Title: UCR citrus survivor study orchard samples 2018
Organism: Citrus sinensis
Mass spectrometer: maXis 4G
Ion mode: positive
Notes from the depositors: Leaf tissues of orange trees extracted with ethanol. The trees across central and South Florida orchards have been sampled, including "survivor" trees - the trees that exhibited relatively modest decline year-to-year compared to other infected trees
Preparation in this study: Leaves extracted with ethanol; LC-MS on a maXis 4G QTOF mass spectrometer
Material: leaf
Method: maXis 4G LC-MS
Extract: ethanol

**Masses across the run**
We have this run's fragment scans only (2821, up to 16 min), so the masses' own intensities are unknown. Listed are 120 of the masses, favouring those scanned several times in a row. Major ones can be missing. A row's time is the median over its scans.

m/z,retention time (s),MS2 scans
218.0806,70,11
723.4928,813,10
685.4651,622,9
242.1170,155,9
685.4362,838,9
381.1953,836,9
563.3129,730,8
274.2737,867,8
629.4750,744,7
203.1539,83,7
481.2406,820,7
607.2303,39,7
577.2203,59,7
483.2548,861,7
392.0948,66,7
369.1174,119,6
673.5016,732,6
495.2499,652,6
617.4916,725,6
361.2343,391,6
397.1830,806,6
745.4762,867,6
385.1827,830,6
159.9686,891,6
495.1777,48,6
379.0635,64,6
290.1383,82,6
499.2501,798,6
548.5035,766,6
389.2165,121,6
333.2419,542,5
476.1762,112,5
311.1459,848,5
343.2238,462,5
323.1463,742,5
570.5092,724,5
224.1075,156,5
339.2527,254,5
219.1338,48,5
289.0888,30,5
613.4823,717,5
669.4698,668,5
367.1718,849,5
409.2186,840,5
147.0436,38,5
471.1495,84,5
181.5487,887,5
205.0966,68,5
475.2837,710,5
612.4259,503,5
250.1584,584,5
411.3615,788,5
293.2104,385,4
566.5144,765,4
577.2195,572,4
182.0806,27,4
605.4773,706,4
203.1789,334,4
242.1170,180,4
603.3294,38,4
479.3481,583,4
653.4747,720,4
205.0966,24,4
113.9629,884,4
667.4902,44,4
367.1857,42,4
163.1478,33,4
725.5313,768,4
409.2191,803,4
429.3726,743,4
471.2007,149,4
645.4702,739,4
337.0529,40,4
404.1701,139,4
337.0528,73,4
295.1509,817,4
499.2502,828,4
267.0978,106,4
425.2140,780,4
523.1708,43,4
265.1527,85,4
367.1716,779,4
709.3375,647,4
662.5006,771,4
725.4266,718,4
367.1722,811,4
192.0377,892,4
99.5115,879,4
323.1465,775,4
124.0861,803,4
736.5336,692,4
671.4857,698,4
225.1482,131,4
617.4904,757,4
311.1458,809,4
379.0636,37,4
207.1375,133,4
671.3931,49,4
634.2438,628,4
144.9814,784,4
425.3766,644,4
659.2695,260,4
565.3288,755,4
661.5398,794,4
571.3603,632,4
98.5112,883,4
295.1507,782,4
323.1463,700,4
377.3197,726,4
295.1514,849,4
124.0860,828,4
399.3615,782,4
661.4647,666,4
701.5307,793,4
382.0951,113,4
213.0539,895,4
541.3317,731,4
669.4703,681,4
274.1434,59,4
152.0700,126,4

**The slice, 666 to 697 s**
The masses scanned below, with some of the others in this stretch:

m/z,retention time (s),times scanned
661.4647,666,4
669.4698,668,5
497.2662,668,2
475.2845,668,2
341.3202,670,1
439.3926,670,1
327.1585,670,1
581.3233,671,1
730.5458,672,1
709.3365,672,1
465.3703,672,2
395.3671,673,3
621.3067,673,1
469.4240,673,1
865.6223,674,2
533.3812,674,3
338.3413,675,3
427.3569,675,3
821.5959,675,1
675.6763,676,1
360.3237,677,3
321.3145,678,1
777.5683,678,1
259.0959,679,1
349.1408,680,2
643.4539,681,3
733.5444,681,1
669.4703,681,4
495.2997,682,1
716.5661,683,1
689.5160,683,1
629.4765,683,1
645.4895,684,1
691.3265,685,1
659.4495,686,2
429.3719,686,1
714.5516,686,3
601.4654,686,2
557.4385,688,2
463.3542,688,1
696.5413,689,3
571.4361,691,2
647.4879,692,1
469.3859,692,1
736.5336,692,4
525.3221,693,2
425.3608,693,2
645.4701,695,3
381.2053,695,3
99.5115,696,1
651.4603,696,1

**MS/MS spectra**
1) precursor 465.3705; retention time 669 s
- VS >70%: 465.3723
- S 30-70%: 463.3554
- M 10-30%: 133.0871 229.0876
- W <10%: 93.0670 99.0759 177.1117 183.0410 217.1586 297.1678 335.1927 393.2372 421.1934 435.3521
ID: Not annotated.

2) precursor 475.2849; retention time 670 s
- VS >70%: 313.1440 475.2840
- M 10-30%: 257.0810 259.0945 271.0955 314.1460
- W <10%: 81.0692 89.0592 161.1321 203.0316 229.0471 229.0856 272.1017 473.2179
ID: By mass alone: 161.1321 C12H17+, 89.0592 C4H9O2+.

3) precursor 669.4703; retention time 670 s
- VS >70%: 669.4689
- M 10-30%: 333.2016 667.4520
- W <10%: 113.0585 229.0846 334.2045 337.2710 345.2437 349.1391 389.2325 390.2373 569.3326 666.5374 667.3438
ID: Not annotated.

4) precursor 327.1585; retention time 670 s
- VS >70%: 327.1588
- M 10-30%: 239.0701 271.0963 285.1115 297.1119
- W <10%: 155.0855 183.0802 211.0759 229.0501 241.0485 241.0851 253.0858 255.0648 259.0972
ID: Ion C20H23O4+, likely [M+H]+ of C20H22O4; structure open. Estimated probability 0.99.
Peak assignments: 155.0855 C12H11+ | 183.0802 C13H11O+ | 239.0701 C15H11O3+ | 241.0485 C14H9O4+ | 241.0851 C15H13O3+ | 253.0858 C16H13O3+ | 255.0648 C15H11O4+ | 271.0963 C16H15O4+ | 285.1115 C17H17O4+ | 297.1119 C18H17O4+ | 327.1588 C20H23O4+ (precursor)
Structure candidates for C20H22O4 [M+H]+, most likely first: Dentatin, C=CC(C)(C)c1c2c(c(OC)c3ccc(=O)oc13)C=CC(C)(C)O2, p=29% | C=CC(C)(C)c1c(OC)c2c(c3ccc(=O)oc13)OC(C)(C)C=C2, p=17% | none of these, p=54%

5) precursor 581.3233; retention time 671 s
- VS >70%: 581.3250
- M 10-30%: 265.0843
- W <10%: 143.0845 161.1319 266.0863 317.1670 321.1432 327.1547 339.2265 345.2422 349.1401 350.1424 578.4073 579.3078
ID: By mass alone: 161.1319 C12H17+, 143.0845 C11H11+.

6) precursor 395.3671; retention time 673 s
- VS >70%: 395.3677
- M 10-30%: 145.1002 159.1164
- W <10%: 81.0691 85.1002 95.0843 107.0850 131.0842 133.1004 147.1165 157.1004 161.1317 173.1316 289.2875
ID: Best ion formula, uncertain: C29H47+. Estimated probability 0.88.
Peak assignments: 81.0691 C6H9+ | 85.1002 C6H13+ | 95.0843 C7H11+ | 107.0850 C8H11+ | 131.0842 C10H11+ | 133.1004 C10H13+ | 145.1002 C11H13+ | 147.1165 C11H15+ | 157.1004 C12H13+ | 159.1164 C12H15+ | 161.1317 C12H17+ | 173.1316 C13H17+ | 289.2875 C21H37+ | 395.3677 C29H47+ (precursor)
Structure candidates, most likely first: Ikshusterol, CCC(CCC(C)C1CCC2C3C(O)C=C4CC(O)CCC4(C)C3CCC12C)C(C)C as [M+H-2H2O]+, p=19% | Stigmast-4-ene-3,6-diol, CCC(CCC(C)C1CCC2C3CC(O)C4=CC(O)CCC4(C)C3CCC12C)C(C)C as [M+H-2H2O]+, p=4% | CCC(CCC(C)C1CCC2C3C=CC4=CC=CCC4(C)C3CCC12C)C(C)C as [M+H]+, p=4% | none of these, p=73%

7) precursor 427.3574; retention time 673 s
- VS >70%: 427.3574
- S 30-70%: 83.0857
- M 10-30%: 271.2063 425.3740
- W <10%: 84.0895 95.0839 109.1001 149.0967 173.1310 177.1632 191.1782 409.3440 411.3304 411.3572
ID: The ion is C29H47O2+. A better scan would help confirm this.

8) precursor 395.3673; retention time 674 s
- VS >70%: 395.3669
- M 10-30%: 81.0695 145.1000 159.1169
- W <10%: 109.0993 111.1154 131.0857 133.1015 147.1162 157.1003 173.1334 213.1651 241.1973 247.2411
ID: Best ion formula, uncertain: C29H47+. Estimated probability 0.88.
Peak assignments: 81.0695 C6H9+ | 111.1154 C8H15+ | 131.0857 C10H11+ | 133.1015 C10H13+ | 145.1000 C11H13+ | 147.1162 C11H15+ | 157.1003 C12H13+ | 159.1169 C12H15+ | 247.2411 C18H31+ | 395.3669 C29H47+ (precursor)
Structure candidates, most likely first: Ikshusterol, CCC(CCC(C)C1CCC2C3C(O)C=C4CC(O)CCC4(C)C3CCC12C)C(C)C as [M+H-2H2O]+, p=19% | Stigmast-4-ene-3,6-diol, CCC(CCC(C)C1CCC2C3CC(O)C4=CC(O)CCC4(C)C3CCC12C)C(C)C as [M+H-2H2O]+, p=4% | CCC(CCC(C)C1CCC2C3C=CC4=CC=CCC4(C)C3CCC12C)C(C)C as [M+H]+, p=4% | none of these, p=73%

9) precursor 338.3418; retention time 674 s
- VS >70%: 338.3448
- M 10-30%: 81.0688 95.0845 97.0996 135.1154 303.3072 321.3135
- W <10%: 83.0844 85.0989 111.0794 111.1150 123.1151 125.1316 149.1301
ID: By mass alone: 135.1154 C10H15+, 125.1316 C9H17+, 95.0845 C7H11+, 83.0844 C6H11+, 81.0688 C6H9+.

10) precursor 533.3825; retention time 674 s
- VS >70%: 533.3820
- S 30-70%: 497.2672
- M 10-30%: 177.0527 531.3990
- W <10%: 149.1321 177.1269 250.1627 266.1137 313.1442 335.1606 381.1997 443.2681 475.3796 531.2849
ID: By mass alone: 149.1321 C11H17+.

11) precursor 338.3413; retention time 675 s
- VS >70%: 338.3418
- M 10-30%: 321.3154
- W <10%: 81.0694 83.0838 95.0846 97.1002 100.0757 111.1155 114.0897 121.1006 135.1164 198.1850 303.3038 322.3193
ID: Tentatively the lipid FA 22:1 amide (C22H43NO, [M+H]+). Estimated probability 0.51.
Peak assignments: 81.0694 C6H9+ | 95.0846 C7H11+ | 97.1002 C7H13+ | 100.0757 C5H10NO+ | 111.1155 C8H15+ | 121.1006 C9H13+ | 135.1164 C10H15+ | 198.1850 C12H24NO+ | 303.3038 C22H39+ | 338.3418 C22H44NO+ (precursor)

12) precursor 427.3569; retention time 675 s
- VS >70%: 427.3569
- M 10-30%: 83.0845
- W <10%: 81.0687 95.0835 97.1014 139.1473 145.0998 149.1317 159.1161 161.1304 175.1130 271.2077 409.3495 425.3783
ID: Best ion formula, uncertain: C29H47O2+. Estimated probability 0.59.
Peak assignments: 81.0687 C6H9+ | 83.0845 C6H11+ | 97.1014 C7H13+ | 139.1473 C10H19+ | 145.0998 C11H13+ | 149.1317 C11H17+ | 159.1161 C12H15+ | 427.3569 C29H47O2+ (precursor)
Structure candidates for C29H46O2 [M+H]+, most likely first: CCC(C)=C(C)CCC(C)C1CCC2C3C(=O)C=C4CC(O)CCC4(C)C3CCC12C, p=14% | C=C(CCC(C)C1CCC2C3CC(C)(O)C4=CC(=O)CCC4(C)C3CCC12C)C(C)C, p=9% | COC1CC2C3CCC(C(C)CC4C(C=O)C4(C)C)C3(C)CCC2C2(C)CCC3CC312, p=7% | none of these, p=70%

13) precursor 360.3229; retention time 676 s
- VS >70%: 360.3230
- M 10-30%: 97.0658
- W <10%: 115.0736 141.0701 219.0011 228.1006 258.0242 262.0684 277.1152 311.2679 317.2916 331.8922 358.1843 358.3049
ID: The ion is C22H43NNaO+. This ion alone may not settle the call.

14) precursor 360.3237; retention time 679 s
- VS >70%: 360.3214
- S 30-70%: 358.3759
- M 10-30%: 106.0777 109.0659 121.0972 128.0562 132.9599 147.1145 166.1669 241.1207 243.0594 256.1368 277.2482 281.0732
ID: Best ion formula, uncertain: C22H43NNaO+. This ion alone may not settle the call. Much of the strong signal is not assigned to this ion.

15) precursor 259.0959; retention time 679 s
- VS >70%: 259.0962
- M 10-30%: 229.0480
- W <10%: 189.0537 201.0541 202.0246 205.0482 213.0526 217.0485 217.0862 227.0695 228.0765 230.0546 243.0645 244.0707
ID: The ion is C15H15O4+. Estimated probability 1.00. Class: Coumarins and derivatives.
Peak assignments: 189.0537 C11H9O3+ | 201.0541 C12H9O3+ | 202.0246 C11H6O4+• | 205.0482 C11H9O4+ | 213.0526 C13H9O3+ | 217.0485 C12H9O4+ | 227.0695 C14H11O3+ | 229.0480 C13H9O4+ | 243.0645 C14H11O4+ | 244.0707 C14H12O4+• | 259.0962 C15H15O4+ (precursor)

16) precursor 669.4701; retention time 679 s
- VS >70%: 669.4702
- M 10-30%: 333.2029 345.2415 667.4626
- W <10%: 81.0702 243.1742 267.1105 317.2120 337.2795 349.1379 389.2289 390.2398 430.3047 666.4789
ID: By mass alone: 81.0702 C6H9+.

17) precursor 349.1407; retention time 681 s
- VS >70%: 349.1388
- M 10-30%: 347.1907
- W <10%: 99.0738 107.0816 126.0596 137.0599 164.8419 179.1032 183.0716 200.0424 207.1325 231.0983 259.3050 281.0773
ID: The ion is C20H22NaO4+. This ion alone may not settle the call.

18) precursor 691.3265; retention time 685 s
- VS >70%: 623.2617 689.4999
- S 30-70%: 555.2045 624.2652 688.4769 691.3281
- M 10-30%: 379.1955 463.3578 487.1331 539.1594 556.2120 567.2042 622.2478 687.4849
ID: Neutral losses: C5H8 to 623.2617.

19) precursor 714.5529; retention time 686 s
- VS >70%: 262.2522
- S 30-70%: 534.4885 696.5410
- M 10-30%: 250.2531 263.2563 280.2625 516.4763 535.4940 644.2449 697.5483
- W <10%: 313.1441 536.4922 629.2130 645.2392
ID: Tentatively the lipid HexCer 34:2;O3 (C40H75NO9, [M+H]+). Estimated probability 0.50.
Peak assignments: 262.2522 C18H32N+ | 280.2625 C18H34NO+ | 516.4763 C34H62NO2+ | 696.5410 C40H74NO8+ | 697.5483 C40H75NO8+•

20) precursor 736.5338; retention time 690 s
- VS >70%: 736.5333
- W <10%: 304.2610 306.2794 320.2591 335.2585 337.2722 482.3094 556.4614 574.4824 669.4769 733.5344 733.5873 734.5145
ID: Best ion formula, uncertain: C40H75NNaO9+. A better scan would help confirm this. Estimated probability 0.70.
Peak assignments: 335.2585 C24H33N+• | 337.2722 C21H37O3+ | 482.3094 C26H44NO7+ | 574.4824 C36H64NO4+ | 736.5333 C40H75NNaO9+ (precursor)

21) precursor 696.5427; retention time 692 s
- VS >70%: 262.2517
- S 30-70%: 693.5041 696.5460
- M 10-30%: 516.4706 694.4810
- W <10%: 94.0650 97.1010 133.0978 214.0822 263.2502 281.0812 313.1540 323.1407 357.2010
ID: Elutes with scan 19, and together they fit one molecule, C40H75NO9, as [M+H]+ there and [M+H-H2O]+ here. Without that clue: By mass alone: 97.1010 C7H13+, 94.0650 C6H8N+.

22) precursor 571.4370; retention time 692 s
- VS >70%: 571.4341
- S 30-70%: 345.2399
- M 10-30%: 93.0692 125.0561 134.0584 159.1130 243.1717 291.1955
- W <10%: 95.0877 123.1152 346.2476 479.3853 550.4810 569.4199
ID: By mass alone: 93.0692 C7H9+.

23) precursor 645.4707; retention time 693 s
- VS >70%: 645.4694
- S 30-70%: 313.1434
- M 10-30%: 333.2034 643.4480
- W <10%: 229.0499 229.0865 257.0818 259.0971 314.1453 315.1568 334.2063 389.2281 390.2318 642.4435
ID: Best ion formula, uncertain: C37H66NaO7+. A better scan would help confirm this.

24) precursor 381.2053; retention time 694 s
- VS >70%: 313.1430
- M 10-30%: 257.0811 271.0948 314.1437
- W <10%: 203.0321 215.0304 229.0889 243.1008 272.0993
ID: Best ion formula, uncertain: C24H29O4+. A better scan would help confirm this. Estimated probability 0.80.
Peak assignments: 203.0321 C11H7O4+ | 243.1008 C15H15O3+ | 271.0948 C16H15O4+ | 313.1430 C19H21O4+

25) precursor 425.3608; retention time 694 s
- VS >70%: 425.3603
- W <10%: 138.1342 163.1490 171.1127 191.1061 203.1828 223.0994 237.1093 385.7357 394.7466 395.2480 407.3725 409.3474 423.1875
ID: Best ion formula, uncertain: C26H49O4+. A better scan would help confirm this.

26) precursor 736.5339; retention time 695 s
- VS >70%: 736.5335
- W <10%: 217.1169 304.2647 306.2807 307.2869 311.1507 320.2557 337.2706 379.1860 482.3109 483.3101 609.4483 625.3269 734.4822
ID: Best ion formula, uncertain: C40H75NNaO9+. A better scan would help confirm this.

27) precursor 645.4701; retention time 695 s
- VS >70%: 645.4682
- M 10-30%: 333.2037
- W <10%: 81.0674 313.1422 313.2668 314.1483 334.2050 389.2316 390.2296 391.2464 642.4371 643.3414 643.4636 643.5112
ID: Best ion formula, uncertain: C39H65O7+. Estimated probability 0.81.
Peak assignments: 313.1422 C19H21O4+ | 333.2037 C20H29O4+ | 389.2316 C23H33O5+ | 391.2464 C23H35O5+ | 645.4682 C39H65O7+ (precursor)

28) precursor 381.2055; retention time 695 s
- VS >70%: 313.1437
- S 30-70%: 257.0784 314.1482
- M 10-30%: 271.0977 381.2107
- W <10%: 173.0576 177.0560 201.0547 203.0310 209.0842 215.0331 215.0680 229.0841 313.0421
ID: Best ion formula, uncertain: C24H29O4+. A better scan would help confirm this.

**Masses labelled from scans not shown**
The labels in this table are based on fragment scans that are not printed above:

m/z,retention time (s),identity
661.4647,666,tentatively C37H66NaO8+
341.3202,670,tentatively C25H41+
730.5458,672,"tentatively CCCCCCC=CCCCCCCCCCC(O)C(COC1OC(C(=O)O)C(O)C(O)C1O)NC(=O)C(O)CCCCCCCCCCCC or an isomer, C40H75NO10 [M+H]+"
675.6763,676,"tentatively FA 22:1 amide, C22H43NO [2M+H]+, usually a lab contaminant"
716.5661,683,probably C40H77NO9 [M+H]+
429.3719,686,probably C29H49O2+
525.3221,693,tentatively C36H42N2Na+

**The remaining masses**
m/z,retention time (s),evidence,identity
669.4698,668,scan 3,unassigned
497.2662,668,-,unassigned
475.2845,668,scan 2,unassigned
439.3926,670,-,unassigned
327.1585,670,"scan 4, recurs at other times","probably C20H22O4 [M+H]+ (perhaps background, or a peak's tail)"
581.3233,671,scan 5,unassigned
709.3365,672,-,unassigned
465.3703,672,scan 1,unassigned
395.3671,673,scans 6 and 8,tentatively C29H47+
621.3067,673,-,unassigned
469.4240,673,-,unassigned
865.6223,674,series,"likely an ethoxylated polymer, one of a series 44.026 Da apart in neutral mass"
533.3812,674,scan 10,unassigned
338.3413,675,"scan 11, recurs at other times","tentatively FA 22:1 amide, C22H43NO [M+H]+, usually a lab contaminant (perhaps background, or a peak's tail)"
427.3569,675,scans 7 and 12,probably C29H47O2+
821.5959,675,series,"likely an ethoxylated polymer, one of a series 44.026 Da apart in neutral mass"
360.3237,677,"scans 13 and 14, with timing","probably [M+Na]+ of the molecule that gives 675.6763 (tentatively FA 22:1 amide), usually a lab contaminant"
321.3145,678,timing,"probably [M+H-NH3]+ of the molecule that gives 675.6763 (tentatively FA 22:1 amide), usually a lab contaminant"
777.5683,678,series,"likely an ethoxylated polymer, one of a series 44.026 Da apart in neutral mass"
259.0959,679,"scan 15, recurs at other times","C15H15O4+ (perhaps background, or a peak's tail)"
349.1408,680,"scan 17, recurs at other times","probably C20H22NaO4+ (perhaps background, or a peak's tail)"
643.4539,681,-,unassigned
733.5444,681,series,"likely an ethoxylated polymer, one of a series 44.026 Da apart in neutral mass"
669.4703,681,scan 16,unassigned
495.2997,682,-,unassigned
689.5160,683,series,"likely an ethoxylated polymer, one of a series 44.026 Da apart in neutral mass"
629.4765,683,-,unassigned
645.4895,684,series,"likely an ethoxylated polymer, one of a series 44.026 Da apart in neutral mass"
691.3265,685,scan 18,unassigned
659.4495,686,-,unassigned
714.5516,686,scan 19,"tentatively HexCer 34:2;O3, C40H75NO9 [M+H]+"
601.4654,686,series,"likely an ethoxylated polymer, one of a series 44.026 Da apart in neutral mass"
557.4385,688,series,"likely an ethoxylated polymer, one of a series 44.026 Da apart in neutral mass"
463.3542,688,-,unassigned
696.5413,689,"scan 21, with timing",probably [M+H-H2O]+ of the molecule that gives 714.5516 (tentatively HexCer 34:2;O3)
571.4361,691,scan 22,unassigned
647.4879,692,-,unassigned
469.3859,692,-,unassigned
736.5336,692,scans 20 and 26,tentatively C40H75NNaO9+
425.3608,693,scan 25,tentatively C26H49O4+
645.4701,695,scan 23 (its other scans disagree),tentatively C37H66NaO7+
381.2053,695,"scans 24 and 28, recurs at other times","tentatively C24H29O4+ (perhaps background, or a peak's tail)"
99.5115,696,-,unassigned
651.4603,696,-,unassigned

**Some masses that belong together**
- At 676 s, 3 masses probably come from one molecule, tentatively FA 22:1 amide (C22H43NO), usually a lab contaminant: 675.6763 [2M+H]+, 360.3237 [M+Na]+ and 321.3145 [M+H-NH3]+.
- At 686 s, 2 masses probably come from one molecule, tentatively HexCer 34:2;O3 (C40H75NO9): 714.5516 [M+H]+ and 696.5413 [M+H-H2O]+.